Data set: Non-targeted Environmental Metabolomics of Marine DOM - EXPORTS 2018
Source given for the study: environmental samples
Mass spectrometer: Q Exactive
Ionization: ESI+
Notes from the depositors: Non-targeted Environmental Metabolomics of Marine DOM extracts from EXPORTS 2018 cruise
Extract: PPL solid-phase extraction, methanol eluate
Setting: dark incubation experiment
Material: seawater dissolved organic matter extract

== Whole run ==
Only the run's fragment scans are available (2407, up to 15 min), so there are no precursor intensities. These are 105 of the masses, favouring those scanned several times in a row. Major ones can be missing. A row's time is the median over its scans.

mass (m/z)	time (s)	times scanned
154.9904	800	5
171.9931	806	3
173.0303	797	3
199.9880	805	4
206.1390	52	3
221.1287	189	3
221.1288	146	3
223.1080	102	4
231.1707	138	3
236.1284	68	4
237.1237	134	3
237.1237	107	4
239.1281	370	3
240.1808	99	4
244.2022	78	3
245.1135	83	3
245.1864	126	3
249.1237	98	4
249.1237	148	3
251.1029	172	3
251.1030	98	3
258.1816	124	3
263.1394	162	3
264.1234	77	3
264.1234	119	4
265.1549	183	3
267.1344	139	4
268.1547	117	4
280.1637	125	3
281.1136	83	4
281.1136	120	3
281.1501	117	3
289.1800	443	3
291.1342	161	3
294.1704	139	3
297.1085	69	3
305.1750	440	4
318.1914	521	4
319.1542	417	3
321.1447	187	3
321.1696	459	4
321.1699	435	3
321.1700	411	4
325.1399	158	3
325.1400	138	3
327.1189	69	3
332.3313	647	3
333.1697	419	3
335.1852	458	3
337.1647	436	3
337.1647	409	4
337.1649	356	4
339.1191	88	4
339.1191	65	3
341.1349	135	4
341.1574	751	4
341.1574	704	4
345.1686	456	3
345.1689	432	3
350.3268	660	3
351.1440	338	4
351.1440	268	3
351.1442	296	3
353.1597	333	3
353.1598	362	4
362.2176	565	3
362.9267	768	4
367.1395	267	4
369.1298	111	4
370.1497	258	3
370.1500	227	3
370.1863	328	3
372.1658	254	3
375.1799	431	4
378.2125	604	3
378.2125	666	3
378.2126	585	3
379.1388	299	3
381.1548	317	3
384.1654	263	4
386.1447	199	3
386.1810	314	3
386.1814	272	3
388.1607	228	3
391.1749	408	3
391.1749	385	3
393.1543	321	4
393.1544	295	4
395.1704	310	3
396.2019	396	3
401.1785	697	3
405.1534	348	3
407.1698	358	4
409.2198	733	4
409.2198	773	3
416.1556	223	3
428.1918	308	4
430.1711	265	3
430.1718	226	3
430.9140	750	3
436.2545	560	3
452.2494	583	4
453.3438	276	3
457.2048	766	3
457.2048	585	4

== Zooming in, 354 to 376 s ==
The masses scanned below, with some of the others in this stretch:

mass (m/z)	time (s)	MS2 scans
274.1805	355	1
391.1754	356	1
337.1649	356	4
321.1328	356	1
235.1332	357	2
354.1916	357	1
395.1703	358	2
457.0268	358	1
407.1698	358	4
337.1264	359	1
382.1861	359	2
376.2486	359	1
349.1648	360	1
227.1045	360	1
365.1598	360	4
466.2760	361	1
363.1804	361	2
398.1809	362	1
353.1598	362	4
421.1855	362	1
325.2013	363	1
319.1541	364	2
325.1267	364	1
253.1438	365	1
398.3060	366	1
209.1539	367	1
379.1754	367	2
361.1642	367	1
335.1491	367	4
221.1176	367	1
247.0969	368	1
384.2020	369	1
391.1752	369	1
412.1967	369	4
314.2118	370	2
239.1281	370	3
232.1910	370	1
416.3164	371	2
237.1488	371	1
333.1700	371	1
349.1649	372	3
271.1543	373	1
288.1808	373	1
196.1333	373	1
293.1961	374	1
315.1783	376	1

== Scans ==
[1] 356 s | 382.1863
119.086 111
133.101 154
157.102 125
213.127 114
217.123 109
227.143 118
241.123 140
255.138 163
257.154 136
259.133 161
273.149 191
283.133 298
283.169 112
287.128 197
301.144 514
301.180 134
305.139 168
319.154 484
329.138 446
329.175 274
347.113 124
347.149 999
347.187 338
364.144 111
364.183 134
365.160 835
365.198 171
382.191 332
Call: C19H28NO7+; most likely C19H24O7 as [M+NH4]+. No structure assigned.
Assigned peaks:
- 365.160 C19H25O7+ loss of NH3
- 347.149 C19H23O6+ loss of H2O + NH3
- 329.138 C19H21O5+ loss of 2 H2O + NH3
- 319.154 C18H23O5+ loss of CH5NO2
- 305.139 C17H21O5+ loss of C2H7NO2
- 301.144 C18H21O4+
- 287.128 C17H19O4+
- 283.133 C18H19O3+
- 273.149 C17H21O3+ loss of C2H7NO4
- 259.133 C16H19O3+ loss of C3H9NO4
- 257.154 C17H21O2+ loss of C2H7NO5
- 255.138 C17H19O2+
- 241.123 C16H17O2+
- 227.143 C16H19O+ loss of C3H9NO6
- 217.123 C14H17O2+ loss of C5H11NO5
- 213.127 C15H17O+ loss of C4H11NO6
- 157.102 C12H13+
- 133.101 C10H13+
- 119.086 C9H11+

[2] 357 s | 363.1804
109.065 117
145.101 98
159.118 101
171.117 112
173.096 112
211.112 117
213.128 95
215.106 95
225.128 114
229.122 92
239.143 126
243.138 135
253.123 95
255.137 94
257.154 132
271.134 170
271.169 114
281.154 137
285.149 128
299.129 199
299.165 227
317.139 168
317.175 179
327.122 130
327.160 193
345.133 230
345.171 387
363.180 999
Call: C20H27O6+; most likely C20H26O6 as [M+H]+. No structure assigned.
Assigned peaks:
- 363.180 C20H27O6+ precursor
- 345.171 C20H25O5+ loss of H2O
- 327.160 C20H23O4+ loss of 2 H2O
- 317.175 C19H25O4+ loss of CH2O2
- 317.139 C18H21O5+ loss of C2H6O
- 299.165 C19H23O3+ loss of CH2O2 + H2O
- 299.129 C18H19O4+
- 285.149 C18H21O3+ loss of C2H6O3
- 281.154 C19H21O2+
- 271.169 C18H23O2+ loss of C2H4O4
- 271.134 C17H19O3+ loss of C3H8O3
- 257.154 C17H21O2+ loss of C3H6O4
- 255.137 C17H19O2+ loss of C3H8O4
- 253.123 C17H17O2+
- 243.138 C16H19O2+ loss of C4H8O4
- 239.143 C17H19O+ loss of C3H8O5
- 229.122 C15H17O2+ loss of C5H10O4
- 225.128 C16H17O+ loss of C4H10O5
- 215.106 C14H15O2+ loss of C6H12O4
- 213.128 C15H17O+ loss of C5H10O5
- 211.112 C15H15O+ loss of C5H12O5
- 173.096 C12H13O+ loss of C8H14O5
- 171.117 C13H15+ loss of C7H12O6
- 159.118 C12H15+
- 145.101 C11H13+
- 109.065 C7H9O+

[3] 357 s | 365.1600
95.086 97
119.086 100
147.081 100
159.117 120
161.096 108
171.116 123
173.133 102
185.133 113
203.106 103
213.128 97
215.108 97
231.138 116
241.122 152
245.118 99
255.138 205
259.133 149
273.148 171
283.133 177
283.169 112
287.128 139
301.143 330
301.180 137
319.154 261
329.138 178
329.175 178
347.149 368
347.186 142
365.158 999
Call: Ion formula C19H25O7+; adduct and structure open.
Assigned peaks:
- 365.158 C19H25O7+ precursor
- 347.149 C19H23O6+ loss of H2O
- 329.138 C19H21O5+ loss of 2 H2O
- 319.154 C18H23O5+ loss of CH2O2
- 301.143 C18H21O4+ loss of CH2O2 + H2O
- 287.128 C17H19O4+ loss of C2H6O3
- 283.133 C18H19O3+
- 273.148 C17H21O3+ loss of C2H4O4
- 259.133 C16H19O3+ loss of C3H6O4
- 255.138 C17H19O2+ loss of C2H6O5
- 245.118 C15H17O3+ loss of C4H8O4
- 241.122 C16H17O2+ loss of C3H8O5
- 231.138 C15H19O2+ loss of C4H6O5
- 215.108 C14H15O2+ loss of C5H10O5
- 213.128 C15H17O+ loss of C4H8O6
- 203.106 C13H15O2+ loss of C6H10O5
- 185.133 C14H17+ loss of C5H8O7
- 173.133 C13H17+ loss of C6H8O7
- 171.116 C13H15+ loss of C6H10O7
- 161.096 C11H13O+
- 159.117 C12H15+
- 147.081 C10H11O+
- 119.086 C9H11+
- 95.086 C7H11+

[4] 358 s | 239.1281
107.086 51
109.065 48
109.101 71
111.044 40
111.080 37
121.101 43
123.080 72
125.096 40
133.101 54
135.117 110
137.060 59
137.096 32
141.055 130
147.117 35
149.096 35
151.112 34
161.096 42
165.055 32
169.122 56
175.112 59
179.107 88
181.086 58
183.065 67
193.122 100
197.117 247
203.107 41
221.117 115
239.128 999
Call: Ion formula C13H19O4+; adduct and structure open.
Assigned peaks:
- 239.128 C13H19O4+ precursor
- 221.117 C13H17O3+ loss of H2O
- 203.107 C13H15O2+ loss of 2 H2O
- 197.117 C11H17O3+ loss of C2H2O
- 193.122 C12H17O2+ loss of CH2O2
- 183.065 C9H11O4+ loss of C4H8
- 181.086 C10H13O3+ loss of C3H6O
- 179.107 C11H15O2+ loss of C2H4O2
- 175.112 C12H15O+ loss of CH2O2 + H2O
- 169.122 C10H17O2+ loss of C3H2O2
- 165.055 C9H9O3+ loss of C4H10O
- 161.096 C11H13O+ loss of C2H6O3
- 151.112 C10H15O+ loss of C3H4O3
- 149.096 C10H13O+ loss of C3H6O3
- 147.117 C11H15+ loss of C2H4O4
- 141.055 C7H9O3+ loss of C6H10O
- 137.096 C9H13O+ loss of C4H6O3
- 137.060 C8H9O2+ loss of C5H10O2
- 135.117 C10H15+ loss of C3H4O4
- 133.101 C10H13+ loss of C3H6O4
- 125.096 C8H13O+ loss of C5H6O3
- 121.101 C9H13+ loss of C4H6O4
- 111.080 C7H11O+ loss of C6H8O3
- 111.044 C6H7O2+ loss of C7H12O2
- 109.101 C8H13+ loss of C5H6O4
- 109.065 C7H9O+ loss of C6H10O3
- 107.086 C8H11+ loss of C5H8O4

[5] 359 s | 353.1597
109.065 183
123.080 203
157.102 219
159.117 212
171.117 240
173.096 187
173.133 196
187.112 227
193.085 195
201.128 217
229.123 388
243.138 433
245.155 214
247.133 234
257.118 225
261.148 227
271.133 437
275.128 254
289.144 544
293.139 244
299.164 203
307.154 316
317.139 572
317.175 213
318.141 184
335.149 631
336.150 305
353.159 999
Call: C18H25O7+; most likely C18H24O7 as [M+H]+. No structure assigned.
Assigned peaks:
- 353.159 C18H25O7+ precursor
- 335.149 C18H23O6+ loss of H2O
- 317.139 C18H21O5+ loss of 2 H2O
- 307.154 C17H23O5+ loss of CH2O2
- 293.139 C16H21O5+ loss of C2H4O2
- 289.144 C17H21O4+ loss of CH2O2 + H2O
- 275.128 C16H19O4+ loss of C2H6O3
- 271.133 C17H19O3+
- 261.148 C16H21O3+ loss of C2H4O4
- 247.133 C15H19O3+ loss of C3H6O4
- 243.138 C16H19O2+ loss of C2H6O5
- 229.123 C15H17O2+ loss of C3H8O5
- 201.128 C14H17O+ loss of C4H8O6
- 193.085 C11H13O3+ loss of C7H12O4
- 187.112 C13H15O+ loss of C5H10O6
- 173.133 C13H17+ loss of C5H8O7
- 173.096 C12H13O+ loss of C6H12O6
- 171.117 C13H15+ loss of C5H10O7
- 159.117 C12H15+ loss of C6H10O7
- 157.102 C12H13+ loss of C6H12O7
- 109.065 C7H9O+

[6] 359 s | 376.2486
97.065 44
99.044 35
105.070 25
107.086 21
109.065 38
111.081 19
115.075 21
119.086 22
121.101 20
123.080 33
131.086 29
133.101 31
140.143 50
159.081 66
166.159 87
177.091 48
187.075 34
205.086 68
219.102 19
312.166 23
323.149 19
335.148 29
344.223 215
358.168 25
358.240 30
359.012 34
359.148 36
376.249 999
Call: Ion formula C22H34NO4+; adduct and structure open.
Assigned peaks:
- 376.249 C22H34NO4+ precursor
- 344.223 C21H30NO3+ loss of CH4O
- 219.102 C13H15O3+ loss of C9H19NO
- 205.086 C12H13O3+ loss of C10H21NO
- 187.075 C12H11O2+ loss of C10H23NO2
- 177.091 C11H13O2+ loss of C11H21NO2
- 166.159 C11H20N+
- 159.081 C11H11O+
- 140.143 C9H18N+
- 133.101 C10H13+
- 131.086 C10H11+
- 121.101 C9H13+
- 119.086 C9H11+
- 115.075 C6H11O2+
- 111.081 C7H11O+
- 109.065 C7H9O+
- 107.086 C8H11+
- 105.070 C8H9+
- 99.044 C5H7O2+
- 97.065 C6H9O+

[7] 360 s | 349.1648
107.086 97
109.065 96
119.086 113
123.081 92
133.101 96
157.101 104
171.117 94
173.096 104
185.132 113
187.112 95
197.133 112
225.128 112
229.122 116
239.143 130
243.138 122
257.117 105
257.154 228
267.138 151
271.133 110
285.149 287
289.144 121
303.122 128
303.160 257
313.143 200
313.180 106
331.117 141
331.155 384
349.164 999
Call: Ion formula C19H25O6+; adduct and structure open.
Assigned peaks:
- 349.164 C19H25O6+ precursor
- 331.155 C19H23O5+ loss of H2O
- 313.143 C19H21O4+ loss of 2 H2O
- 303.160 C18H23O4+ loss of CH2O2
- 303.122 C17H19O5+ loss of C2H6O
- 289.144 C17H21O4+ loss of C2H4O2
- 285.149 C18H21O3+ loss of CH2O2 + H2O
- 271.133 C17H19O3+ loss of C2H6O3
- 267.138 C18H19O2+
- 257.154 C17H21O2+ loss of C2H4O4
- 257.117 C16H17O3+ loss of C3H8O3
- 243.138 C16H19O2+ loss of C3H6O4
- 239.143 C17H19O+ loss of C2H6O5
- 229.122 C15H17O2+ loss of C4H8O4
- 225.128 C16H17O+ loss of C3H8O5
- 197.133 C15H17+ loss of C4H8O6
- 187.112 C13H15O+ loss of C6H10O5
- 185.132 C14H17+ loss of C5H8O6
- 173.096 C12H13O+ loss of C7H12O5
- 171.117 C13H15+ loss of C6H10O6
- 157.101 C12H13+ loss of C7H12O6
- 133.101 C10H13+
- 119.086 C9H11+
- 109.065 C7H9O+
- 107.086 C8H11+

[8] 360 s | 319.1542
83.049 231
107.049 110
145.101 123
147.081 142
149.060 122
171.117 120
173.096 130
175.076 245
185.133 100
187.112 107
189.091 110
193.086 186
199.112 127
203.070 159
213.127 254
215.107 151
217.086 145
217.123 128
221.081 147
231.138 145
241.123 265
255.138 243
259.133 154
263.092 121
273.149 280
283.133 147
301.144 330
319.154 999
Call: Ion formula C18H23O5+; adduct and structure open. May be an in-source fragment.
Assigned peaks:
- 319.154 C18H23O5+ precursor
- 301.144 C18H21O4+ loss of H2O
- 283.133 C18H19O3+ loss of 2 H2O
- 273.149 C17H21O3+ loss of CH2O2
- 263.092 C14H15O5+ loss of C4H8
- 259.133 C16H19O3+ loss of C2H4O2
- 255.138 C17H19O2+ loss of CH2O2 + H2O
- 241.123 C16H17O2+ loss of C2H6O3
- 231.138 C15H19O2+ loss of C3H4O3
- 221.081 C12H13O4+ loss of C6H10O
- 217.123 C14H17O2+ loss of C4H6O3
- 217.086 C13H13O3+ loss of C5H10O2
- 215.107 C14H15O2+ loss of C4H8O3
- 213.127 C15H17O+ loss of C3H6O4
- 203.070 C12H11O3+ loss of C6H12O2
- 199.112 C14H15O+ loss of C4H8O4
- 193.086 C11H13O3+ loss of C7H10O2
- 189.091 C12H13O2+ loss of C6H10O3
- 187.112 C13H15O+ loss of C5H8O4
- 185.133 C14H17+ loss of C4H6O5
- 175.076 C11H11O2+ loss of C7H12O3
- 173.096 C12H13O+ loss of C6H10O4
- 171.117 C13H15+ loss of C5H8O5
- 149.060 C9H9O2+ loss of C9H14O3
- 147.081 C10H11O+ loss of C8H12O4
- 145.101 C11H13+ loss of C7H10O5
- 107.049 C7H7O+
- 83.049 C5H7O+

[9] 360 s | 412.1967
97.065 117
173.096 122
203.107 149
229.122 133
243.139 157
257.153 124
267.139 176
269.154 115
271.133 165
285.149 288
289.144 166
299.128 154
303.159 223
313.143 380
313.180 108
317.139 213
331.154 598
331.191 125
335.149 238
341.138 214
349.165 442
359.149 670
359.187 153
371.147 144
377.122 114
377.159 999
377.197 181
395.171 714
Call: C20H30NO8+; most likely C20H26O8 as [M+NH4]+. No structure assigned.
Assigned peaks:
- 395.171 C20H27O8+ loss of NH3
- 377.159 C20H25O7+ loss of H2O + NH3
- 359.149 C20H23O6+ loss of 2 H2O + NH3
- 349.165 C19H25O6+ loss of CH5NO2
- 341.138 C20H21O5+
- 335.149 C18H23O6+ loss of C2H7NO2
- 331.154 C19H23O5+
- 317.139 C18H21O5+
- 313.143 C19H21O4+
- 303.159 C18H23O4+ loss of C2H7NO4
- 299.128 C18H19O4+
- 289.144 C17H21O4+ loss of C3H9NO4
- 285.149 C18H21O3+
- 271.133 C17H19O3+
- 269.154 C18H21O2+
- 267.139 C18H19O2+
- 229.122 C15H17O2+ loss of C5H13NO6
- 203.107 C13H15O2+
- 173.096 C12H13O+
- 97.065 C6H9O+

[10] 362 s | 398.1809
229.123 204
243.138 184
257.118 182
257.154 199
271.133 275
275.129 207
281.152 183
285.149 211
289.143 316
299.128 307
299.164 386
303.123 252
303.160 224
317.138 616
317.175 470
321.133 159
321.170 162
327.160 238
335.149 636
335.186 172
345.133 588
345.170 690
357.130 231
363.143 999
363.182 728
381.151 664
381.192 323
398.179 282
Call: C19H28NO8+; most likely C19H24O8 as [M+NH4]+. No structure assigned.
Assigned peaks:
- 398.179 C19H28NO8+ precursor
- 363.143 C19H23O7+ loss of H2O + NH3
- 345.133 C19H21O6+ loss of 2 H2O + NH3
- 335.149 C18H23O6+ loss of CH5NO2
- 321.170 C18H25O5+ loss of CH3NO3
- 321.133 C17H21O6+ loss of C2H7NO2
- 317.138 C18H21O5+
- 303.160 C18H23O4+ loss of CH5NO4
- 303.123 C17H19O5+
- 299.128 C18H19O4+
- 289.143 C17H21O4+ loss of C2H7NO4
- 285.149 C18H21O3+
- 271.133 C17H19O3+
- 257.154 C17H21O2+ loss of C2H7NO6
- 257.118 C16H17O3+
- 243.138 C16H19O2+ loss of C3H9NO6
- 229.123 C15H17O2+ loss of C4H11NO6

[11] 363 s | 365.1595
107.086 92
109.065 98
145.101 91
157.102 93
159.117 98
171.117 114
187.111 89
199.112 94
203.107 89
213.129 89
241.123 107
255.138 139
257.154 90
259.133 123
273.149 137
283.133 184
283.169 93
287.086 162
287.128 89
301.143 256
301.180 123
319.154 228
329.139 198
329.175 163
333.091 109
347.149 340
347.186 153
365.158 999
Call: Ion formula C19H25O7+; adduct and structure open.
Assigned peaks:
- 365.158 C19H25O7+ precursor
- 347.149 C19H23O6+ loss of H2O
- 329.139 C19H21O5+ loss of 2 H2O
- 319.154 C18H23O5+ loss of CH2O2
- 301.143 C18H21O4+ loss of CH2O2 + H2O
- 287.128 C17H19O4+ loss of C2H6O3
- 283.133 C18H19O3+
- 273.149 C17H21O3+ loss of C2H4O4
- 259.133 C16H19O3+ loss of C3H6O4
- 257.154 C17H21O2+ loss of C2H4O5
- 255.138 C17H19O2+ loss of C2H6O5
- 241.123 C16H17O2+ loss of C3H8O5
- 203.107 C13H15O2+ loss of C6H10O5
- 199.112 C14H15O+ loss of C5H10O6
- 187.111 C13H15O+ loss of C6H10O6
- 171.117 C13H15+ loss of C6H10O7
- 159.117 C12H15+
- 157.102 C12H13+
- 145.101 C11H13+
- 109.065 C7H9O+
- 107.086 C8H11+

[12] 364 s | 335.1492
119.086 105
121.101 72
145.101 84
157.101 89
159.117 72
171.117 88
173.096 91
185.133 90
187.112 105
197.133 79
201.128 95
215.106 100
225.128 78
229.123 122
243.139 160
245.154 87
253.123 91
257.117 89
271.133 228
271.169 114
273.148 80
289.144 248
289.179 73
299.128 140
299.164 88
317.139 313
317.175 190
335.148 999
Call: Ion formula C18H23O6+; adduct and structure open.
Assigned peaks:
- 335.148 C18H23O6+ precursor
- 317.139 C18H21O5+ loss of H2O
- 299.128 C18H19O4+ loss of 2 H2O
- 289.144 C17H21O4+ loss of CH2O2
- 273.148 C17H21O3+ loss of CH2O3
- 271.133 C17H19O3+ loss of CH2O2 + H2O
- 257.117 C16H17O3+ loss of C2H6O3
- 253.123 C17H17O2+
- 245.154 C16H21O2+ loss of C2H2O4
- 243.139 C16H19O2+ loss of C2H4O4
- 229.123 C15H17O2+ loss of C3H6O4
- 225.128 C16H17O+ loss of C2H6O5
- 215.106 C14H15O2+ loss of C4H8O4
- 201.128 C14H17O+ loss of C4H6O5
- 197.133 C15H17+ loss of C3H6O6
- 187.112 C13H15O+ loss of C5H8O5
- 185.133 C14H17+ loss of C4H6O6
- 173.096 C12H13O+ loss of C6H10O5
- 171.117 C13H15+ loss of C5H8O6
- 159.117 C12H15+ loss of C6H8O6
- 157.101 C12H13+ loss of C6H10O6
- 145.101 C11H13+ loss of C7H10O6
- 121.101 C9H13+
- 119.086 C9H11+

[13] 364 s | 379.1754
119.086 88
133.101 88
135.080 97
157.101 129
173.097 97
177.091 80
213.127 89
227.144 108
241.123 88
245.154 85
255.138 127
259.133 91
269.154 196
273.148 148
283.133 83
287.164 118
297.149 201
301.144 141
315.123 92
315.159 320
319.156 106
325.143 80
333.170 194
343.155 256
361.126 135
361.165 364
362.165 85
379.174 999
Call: C20H27O7+; most likely C20H26O7 as [M+H]+. No structure assigned.
Assigned peaks:
- 379.174 C20H27O7+ precursor
- 361.165 C20H25O6+ loss of H2O
- 343.155 C20H23O5+ loss of 2 H2O
- 333.170 C19H25O5+ loss of CH2O2
- 325.143 C20H21O4+ loss of 3 H2O
- 315.159 C19H23O4+ loss of CH2O2 + H2O
- 315.123 C18H19O5+
- 301.144 C18H21O4+ loss of C2H6O3
- 297.149 C19H21O3+
- 287.164 C18H23O3+ loss of C2H4O4
- 283.133 C18H19O3+
- 273.148 C17H21O3+ loss of C3H6O4
- 269.154 C18H21O2+ loss of C2H6O5
- 259.133 C16H19O3+ loss of C4H8O4
- 255.138 C17H19O2+ loss of C3H8O5
- 245.154 C16H21O2+ loss of C4H6O5
- 241.123 C16H17O2+ loss of C4H10O5
- 213.127 C15H17O+ loss of C5H10O6
- 177.091 C11H13O2+
- 173.097 C12H13O+
- 157.101 C12H13+
- 135.080 C9H11O+
- 133.101 C10H13+
- 119.086 C9H11+

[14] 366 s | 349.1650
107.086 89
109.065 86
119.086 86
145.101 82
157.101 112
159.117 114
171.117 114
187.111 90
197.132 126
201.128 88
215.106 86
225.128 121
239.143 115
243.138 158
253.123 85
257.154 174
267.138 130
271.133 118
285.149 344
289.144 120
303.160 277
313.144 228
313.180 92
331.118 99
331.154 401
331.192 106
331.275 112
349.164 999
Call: Ion formula C19H25O6+; adduct and structure open.
Assigned peaks:
- 349.164 C19H25O6+ precursor
- 331.154 C19H23O5+ loss of H2O
- 313.144 C19H21O4+ loss of 2 H2O
- 303.160 C18H23O4+ loss of CH2O2
- 289.144 C17H21O4+ loss of C2H4O2
- 285.149 C18H21O3+ loss of CH2O2 + H2O
- 271.133 C17H19O3+ loss of C2H6O3
- 267.138 C18H19O2+
- 257.154 C17H21O2+ loss of C2H4O4
- 253.123 C17H17O2+
- 243.138 C16H19O2+ loss of C3H6O4
- 239.143 C17H19O+ loss of C2H6O5
- 225.128 C16H17O+ loss of C3H8O5
- 215.106 C14H15O2+ loss of C5H10O4
- 201.128 C14H17O+ loss of C5H8O5
- 197.132 C15H17+ loss of C4H8O6
- 187.111 C13H15O+ loss of C6H10O5
- 171.117 C13H15+ loss of C6H10O6
- 159.117 C12H15+ loss of C7H10O6
- 157.101 C12H13+ loss of C7H12O6
- 145.101 C11H13+
- 119.086 C9H11+
- 109.065 C7H9O+
- 107.086 C8H11+

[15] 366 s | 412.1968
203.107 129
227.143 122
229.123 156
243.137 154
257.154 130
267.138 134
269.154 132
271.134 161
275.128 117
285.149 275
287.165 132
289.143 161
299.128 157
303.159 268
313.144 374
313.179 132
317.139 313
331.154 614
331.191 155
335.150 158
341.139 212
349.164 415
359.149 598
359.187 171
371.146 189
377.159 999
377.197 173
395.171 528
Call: C20H30NO8+; most likely C20H26O8 as [M+NH4]+. No structure assigned.
Assigned peaks:
- 395.171 C20H27O8+ loss of NH3
- 377.159 C20H25O7+ loss of H2O + NH3
- 359.149 C20H23O6+ loss of 2 H2O + NH3
- 349.164 C19H25O6+ loss of CH5NO2
- 341.139 C20H21O5+
- 335.150 C18H23O6+ loss of C2H7NO2
- 331.154 C19H23O5+
- 317.139 C18H21O5+
- 313.144 C19H21O4+
- 303.159 C18H23O4+ loss of C2H7NO4
- 299.128 C18H19O4+
- 289.143 C17H21O4+ loss of C3H9NO4
- 287.165 C18H23O3+ loss of C2H7NO5
- 285.149 C18H21O3+
- 275.128 C16H19O4+ loss of C4H11NO4
- 271.134 C17H19O3+
- 269.154 C18H21O2+
- 267.138 C18H19O2+
- 257.154 C17H21O2+ loss of C3H9NO6
- 243.137 C16H19O2+ loss of C4H11NO6
- 229.123 C15H17O2+ loss of C5H13NO6
- 227.143 C16H19O+ loss of C4H11NO7
- 203.107 C13H15O2+

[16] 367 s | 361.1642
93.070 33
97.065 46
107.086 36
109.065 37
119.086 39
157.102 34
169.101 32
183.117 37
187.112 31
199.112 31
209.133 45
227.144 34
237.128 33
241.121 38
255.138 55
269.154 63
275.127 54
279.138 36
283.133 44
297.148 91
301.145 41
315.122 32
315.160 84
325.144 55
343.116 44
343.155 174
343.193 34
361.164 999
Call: Ion formula C20H25O6+; adduct and structure open.
Assigned peaks:
- 361.164 C20H25O6+ precursor
- 343.155 C20H23O5+ loss of H2O
- 325.144 C20H21O4+ loss of 2 H2O
- 315.160 C19H23O4+ loss of CH2O2
- 315.122 C18H19O5+ loss of C2H6O
- 297.148 C19H21O3+ loss of CH2O2 + H2O
- 283.133 C18H19O3+ loss of C2H6O3
- 279.138 C19H19O2+
- 269.154 C18H21O2+ loss of C2H4O4
- 255.138 C17H19O2+ loss of C3H6O4
- 237.128 C17H17O+ loss of C3H8O5
- 227.144 C16H19O+ loss of C4H6O5
- 209.133 C16H17+ loss of C4H8O6
- 199.112 C14H15O+ loss of C6H10O5
- 187.112 C13H15O+ loss of C7H10O5
- 183.117 C14H15+ loss of C6H10O6
- 169.101 C13H13+ loss of C7H12O6
- 157.102 C12H13+
- 119.086 C9H11+
- 109.065 C7H9O+
- 107.086 C8H11+
- 97.065 C6H9O+
- 93.070 C7H9+

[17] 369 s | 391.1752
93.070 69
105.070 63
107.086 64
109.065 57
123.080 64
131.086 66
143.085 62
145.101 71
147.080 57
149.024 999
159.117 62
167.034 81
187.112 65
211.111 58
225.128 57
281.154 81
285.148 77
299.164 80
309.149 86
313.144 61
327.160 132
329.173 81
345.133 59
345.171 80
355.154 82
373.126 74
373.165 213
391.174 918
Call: C21H27O7+; most likely C21H26O7 as [M+H]+. No structure assigned.
Ranked candidates for C21H26O7 [M+H]+:
- Salvinorin B, COC(=O)C1CC(O)C(=O)C2C1(C)CCC1C(=O)OC(c3ccoc3)CC12C 24%
- C=C1CC23CC1(O)CCC2C12C=COC(O1)C(C)(C(=O)OC)C2C3C(=O)OC 10%
- CCOC(=O)C1CC(O)CC2C1C1CC3(OC(c4ccoc4)CC23C)C(=O)O1 6%
- none of these 60%
Assigned peaks:
- 391.174 C21H27O7+ precursor
- 373.165 C21H25O6+ loss of H2O
- 355.154 C21H23O5+ loss of 2 H2O
- 345.171 C20H25O5+ loss of CH2O2
- 345.133 C19H21O6+ loss of C2H6O
- 327.160 C20H23O4+ loss of CH2O2 + H2O
- 313.144 C19H21O4+ loss of C2H6O3
- 309.149 C20H21O3+
- 299.164 C19H23O3+ loss of C2H4O4
- 285.148 C18H21O3+ loss of C3H6O4
- 281.154 C19H21O2+ loss of C2H6O5
- 225.128 C16H17O+ loss of C5H10O6
- 211.111 C15H15O+ loss of C6H12O6
- 187.112 C13H15O+
- 167.034 C8H7O4+
- 159.117 C12H15+
- 149.024 C8H5O3+
- 147.080 C10H11O+
- 145.101 C11H13+
- 143.085 C11H11+
- 131.086 C10H11+
- 109.065 C7H9O+
- 107.086 C8H11+
- 105.070 C8H9+
- 93.070 C7H9+

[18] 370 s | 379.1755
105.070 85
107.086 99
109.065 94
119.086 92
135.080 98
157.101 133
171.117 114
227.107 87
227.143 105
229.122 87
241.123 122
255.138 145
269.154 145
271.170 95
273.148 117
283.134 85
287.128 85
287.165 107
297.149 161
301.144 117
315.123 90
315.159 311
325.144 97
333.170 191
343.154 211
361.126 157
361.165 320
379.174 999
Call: C20H27O7+; most likely C20H26O7 as [M+H]+. No structure assigned.
Assigned peaks:
- 379.174 C20H27O7+ precursor
- 361.165 C20H25O6+ loss of H2O
- 343.154 C20H23O5+ loss of 2 H2O
- 333.170 C19H25O5+ loss of CH2O2
- 325.144 C20H21O4+ loss of 3 H2O
- 315.159 C19H23O4+ loss of CH2O2 + H2O
- 315.123 C18H19O5+
- 301.144 C18H21O4+ loss of C2H6O3
- 297.149 C19H21O3+
- 287.165 C18H23O3+ loss of C2H4O4
- 287.128 C17H19O4+ loss of C3H8O3
- 283.134 C18H19O3+
- 273.148 C17H21O3+ loss of C3H6O4
- 271.170 C18H23O2+ loss of C2H4O5
- 269.154 C18H21O2+ loss of C2H6O5
- 255.138 C17H19O2+ loss of C3H8O5
- 241.123 C16H17O2+ loss of C4H10O5
- 229.122 C15H17O2+ loss of C5H10O5
- 227.143 C16H19O+ loss of C4H8O6
- 227.107 C15H15O2+ loss of C5H12O5
- 171.117 C13H15+
- 157.101 C12H13+
- 135.080 C9H11O+
- 119.086 C9H11+
- 109.065 C7H9O+
- 107.086 C8H11+
- 105.070 C8H9+

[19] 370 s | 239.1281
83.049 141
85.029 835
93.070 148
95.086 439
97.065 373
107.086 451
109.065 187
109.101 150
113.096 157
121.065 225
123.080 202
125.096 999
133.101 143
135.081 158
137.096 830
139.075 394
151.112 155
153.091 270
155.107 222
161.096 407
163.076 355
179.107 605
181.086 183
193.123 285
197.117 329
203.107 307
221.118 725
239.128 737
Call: C13H19O4+; most likely C13H18O4 as [M+H]+. No structure assigned.
Assigned peaks:
- 239.128 C13H19O4+ precursor
- 221.118 C13H17O3+ loss of H2O
- 203.107 C13H15O2+ loss of 2 H2O
- 197.117 C11H17O3+ loss of C2H2O
- 193.123 C12H17O2+ loss of CH2O2
- 181.086 C10H13O3+ loss of C3H6O
- 179.107 C11H15O2+ loss of C2H4O2
- 163.076 C10H11O2+ loss of C3H8O2
- 161.096 C11H13O+ loss of C2H6O3
- 155.107 C9H15O2+ loss of C4H4O2
- 153.091 C9H13O2+ loss of C4H6O2
- 151.112 C10H15O+ loss of C3H4O3
- 139.075 C8H11O2+ loss of C5H8O2
- 137.096 C9H13O+ loss of C4H6O3
- 135.081 C9H11O+ loss of C4H8O3
- 133.101 C10H13+ loss of C3H6O4
- 125.096 C8H13O+ loss of C5H6O3
- 121.065 C8H9O+ loss of C5H10O3
- 113.096 C7H13O+ loss of C6H6O3
- 109.101 C8H13+ loss of C5H6O4
- 109.065 C7H9O+ loss of C6H10O3
- 107.086 C8H11+ loss of C5H8O4
- 97.065 C6H9O+ loss of C7H10O3
- 95.086 C7H11+ loss of C6H8O4
- 93.070 C7H9+ loss of C6H10O4
- 85.029 C4H5O2+ loss of C9H14O2
- 83.049 C5H7O+ loss of C8H12O3

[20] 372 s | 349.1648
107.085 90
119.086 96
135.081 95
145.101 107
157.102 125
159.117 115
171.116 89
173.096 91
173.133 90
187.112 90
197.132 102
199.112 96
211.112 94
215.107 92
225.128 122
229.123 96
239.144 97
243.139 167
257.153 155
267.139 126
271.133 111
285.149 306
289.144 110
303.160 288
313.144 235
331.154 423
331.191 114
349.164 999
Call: Ion formula C19H25O6+; adduct and structure open.
Assigned peaks:
- 349.164 C19H25O6+ precursor
- 331.154 C19H23O5+ loss of H2O
- 313.144 C19H21O4+ loss of 2 H2O
- 303.160 C18H23O4+ loss of CH2O2
- 289.144 C17H21O4+ loss of C2H4O2
- 285.149 C18H21O3+ loss of CH2O2 + H2O
- 271.133 C17H19O3+ loss of C2H6O3
- 267.139 C18H19O2+
- 257.153 C17H21O2+ loss of C2H4O4
- 243.139 C16H19O2+ loss of C3H6O4
- 239.144 C17H19O+ loss of C2H6O5
- 229.123 C15H17O2+ loss of C4H8O4
- 225.128 C16H17O+ loss of C3H8O5
- 215.107 C14H15O2+ loss of C5H10O4
- 211.112 C15H15O+ loss of C4H10O5
- 199.112 C14H15O+ loss of C5H10O5
- 197.132 C15H17+ loss of C4H8O6
- 187.112 C13H15O+ loss of C6H10O5
- 173.133 C13H17+ loss of C6H8O6
- 173.096 C12H13O+ loss of C7H12O5
- 171.116 C13H15+ loss of C6H10O6
- 159.117 C12H15+ loss of C7H10O6
- 157.102 C12H13+ loss of C7H12O6
- 145.101 C11H13+
- 135.081 C9H11O+
- 119.086 C9H11+
- 107.085 C8H11+

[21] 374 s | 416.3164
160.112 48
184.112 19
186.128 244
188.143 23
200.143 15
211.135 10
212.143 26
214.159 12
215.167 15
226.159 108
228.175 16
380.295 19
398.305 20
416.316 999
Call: Ion formula C26H42NO3+; adduct and structure open.
Assigned peaks:
- 416.316 C26H42NO3+ precursor
- 398.305 C26H40NO2+ loss of H2O
- 380.295 C26H38NO+ loss of 2 H2O
- 228.175 C16H22N+ loss of C10H20O3
- 226.159 C16H20N+ loss of C10H22O3
- 214.159 C15H20N+
- 212.143 C15H18N+
- 200.143 C14H18N+
- 188.143 C13H18N+
- 186.128 C13H16N+
- 184.112 C13H14N+
- 160.112 C11H14N+

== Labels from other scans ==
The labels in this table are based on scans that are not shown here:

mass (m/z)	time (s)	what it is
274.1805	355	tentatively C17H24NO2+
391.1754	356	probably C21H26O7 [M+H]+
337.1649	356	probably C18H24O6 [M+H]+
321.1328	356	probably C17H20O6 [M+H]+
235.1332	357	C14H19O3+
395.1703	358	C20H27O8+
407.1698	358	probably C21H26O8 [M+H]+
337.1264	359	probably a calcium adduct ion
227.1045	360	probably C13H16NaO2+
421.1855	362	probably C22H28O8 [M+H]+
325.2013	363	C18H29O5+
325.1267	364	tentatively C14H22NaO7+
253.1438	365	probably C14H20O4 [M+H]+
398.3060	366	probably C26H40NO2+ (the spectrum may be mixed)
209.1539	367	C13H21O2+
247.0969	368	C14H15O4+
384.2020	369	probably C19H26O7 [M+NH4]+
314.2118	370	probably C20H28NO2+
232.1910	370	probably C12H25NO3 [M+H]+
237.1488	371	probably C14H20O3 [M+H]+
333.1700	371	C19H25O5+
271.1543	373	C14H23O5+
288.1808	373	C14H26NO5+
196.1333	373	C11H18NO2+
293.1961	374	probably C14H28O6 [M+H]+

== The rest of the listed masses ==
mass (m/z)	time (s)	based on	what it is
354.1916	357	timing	probably [M+NH4]+ of the molecule that gives 337.1649 (C18H24O6)
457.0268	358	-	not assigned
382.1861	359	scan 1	probably C19H24O7 [M+NH4]+
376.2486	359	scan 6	C22H34NO4+
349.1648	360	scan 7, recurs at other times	C19H25O6+ (perhaps background, or a peak's tail)
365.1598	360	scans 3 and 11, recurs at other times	C19H25O7+ (perhaps background, or a peak's tail)
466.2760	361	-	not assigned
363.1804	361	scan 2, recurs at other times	probably C20H26O6 [M+H]+ (perhaps background, or a peak's tail)
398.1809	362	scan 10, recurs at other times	probably C19H24O8 [M+NH4]+ (perhaps background, or a peak's tail)
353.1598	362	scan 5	probably C18H24O7 [M+H]+
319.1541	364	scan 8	C18H23O5+
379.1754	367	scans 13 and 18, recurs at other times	probably C20H26O7 [M+H]+ (perhaps background, or a peak's tail)
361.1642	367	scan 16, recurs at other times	C20H25O6+ (perhaps background, or a peak's tail)
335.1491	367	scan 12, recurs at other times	C18H23O6+ (perhaps background, or a peak's tail)
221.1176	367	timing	probably [M+H-H2O]+ of the molecule that gives 239.1281 (C13H18O4)
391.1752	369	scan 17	probably C21H26O7 [M+H]+
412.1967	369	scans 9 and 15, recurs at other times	probably C20H26O8 [M+NH4]+ (perhaps background, or a peak's tail)
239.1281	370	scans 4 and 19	probably C13H18O4 [M+H]+
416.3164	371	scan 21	C26H42NO3+
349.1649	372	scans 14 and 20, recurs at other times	C19H25O6+ (perhaps background, or a peak's tail)
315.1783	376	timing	probably [M+Na]+ of the molecule that gives 293.1961 (C14H28O6)

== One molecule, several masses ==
- At 356 s, 2 masses probably come from one molecule, C18H24O6: 337.1649 [M+H]+ and 354.1916 [M+NH4]+.
- At 370 s, 2 masses probably come from one molecule, C13H18O4: 239.1281 [M+H]+ and 221.1176 [M+H-H2O]+.
- At 374 s, 2 masses probably come from one molecule, C14H28O6: 293.1961 [M+H]+ and 315.1783 [M+Na]+.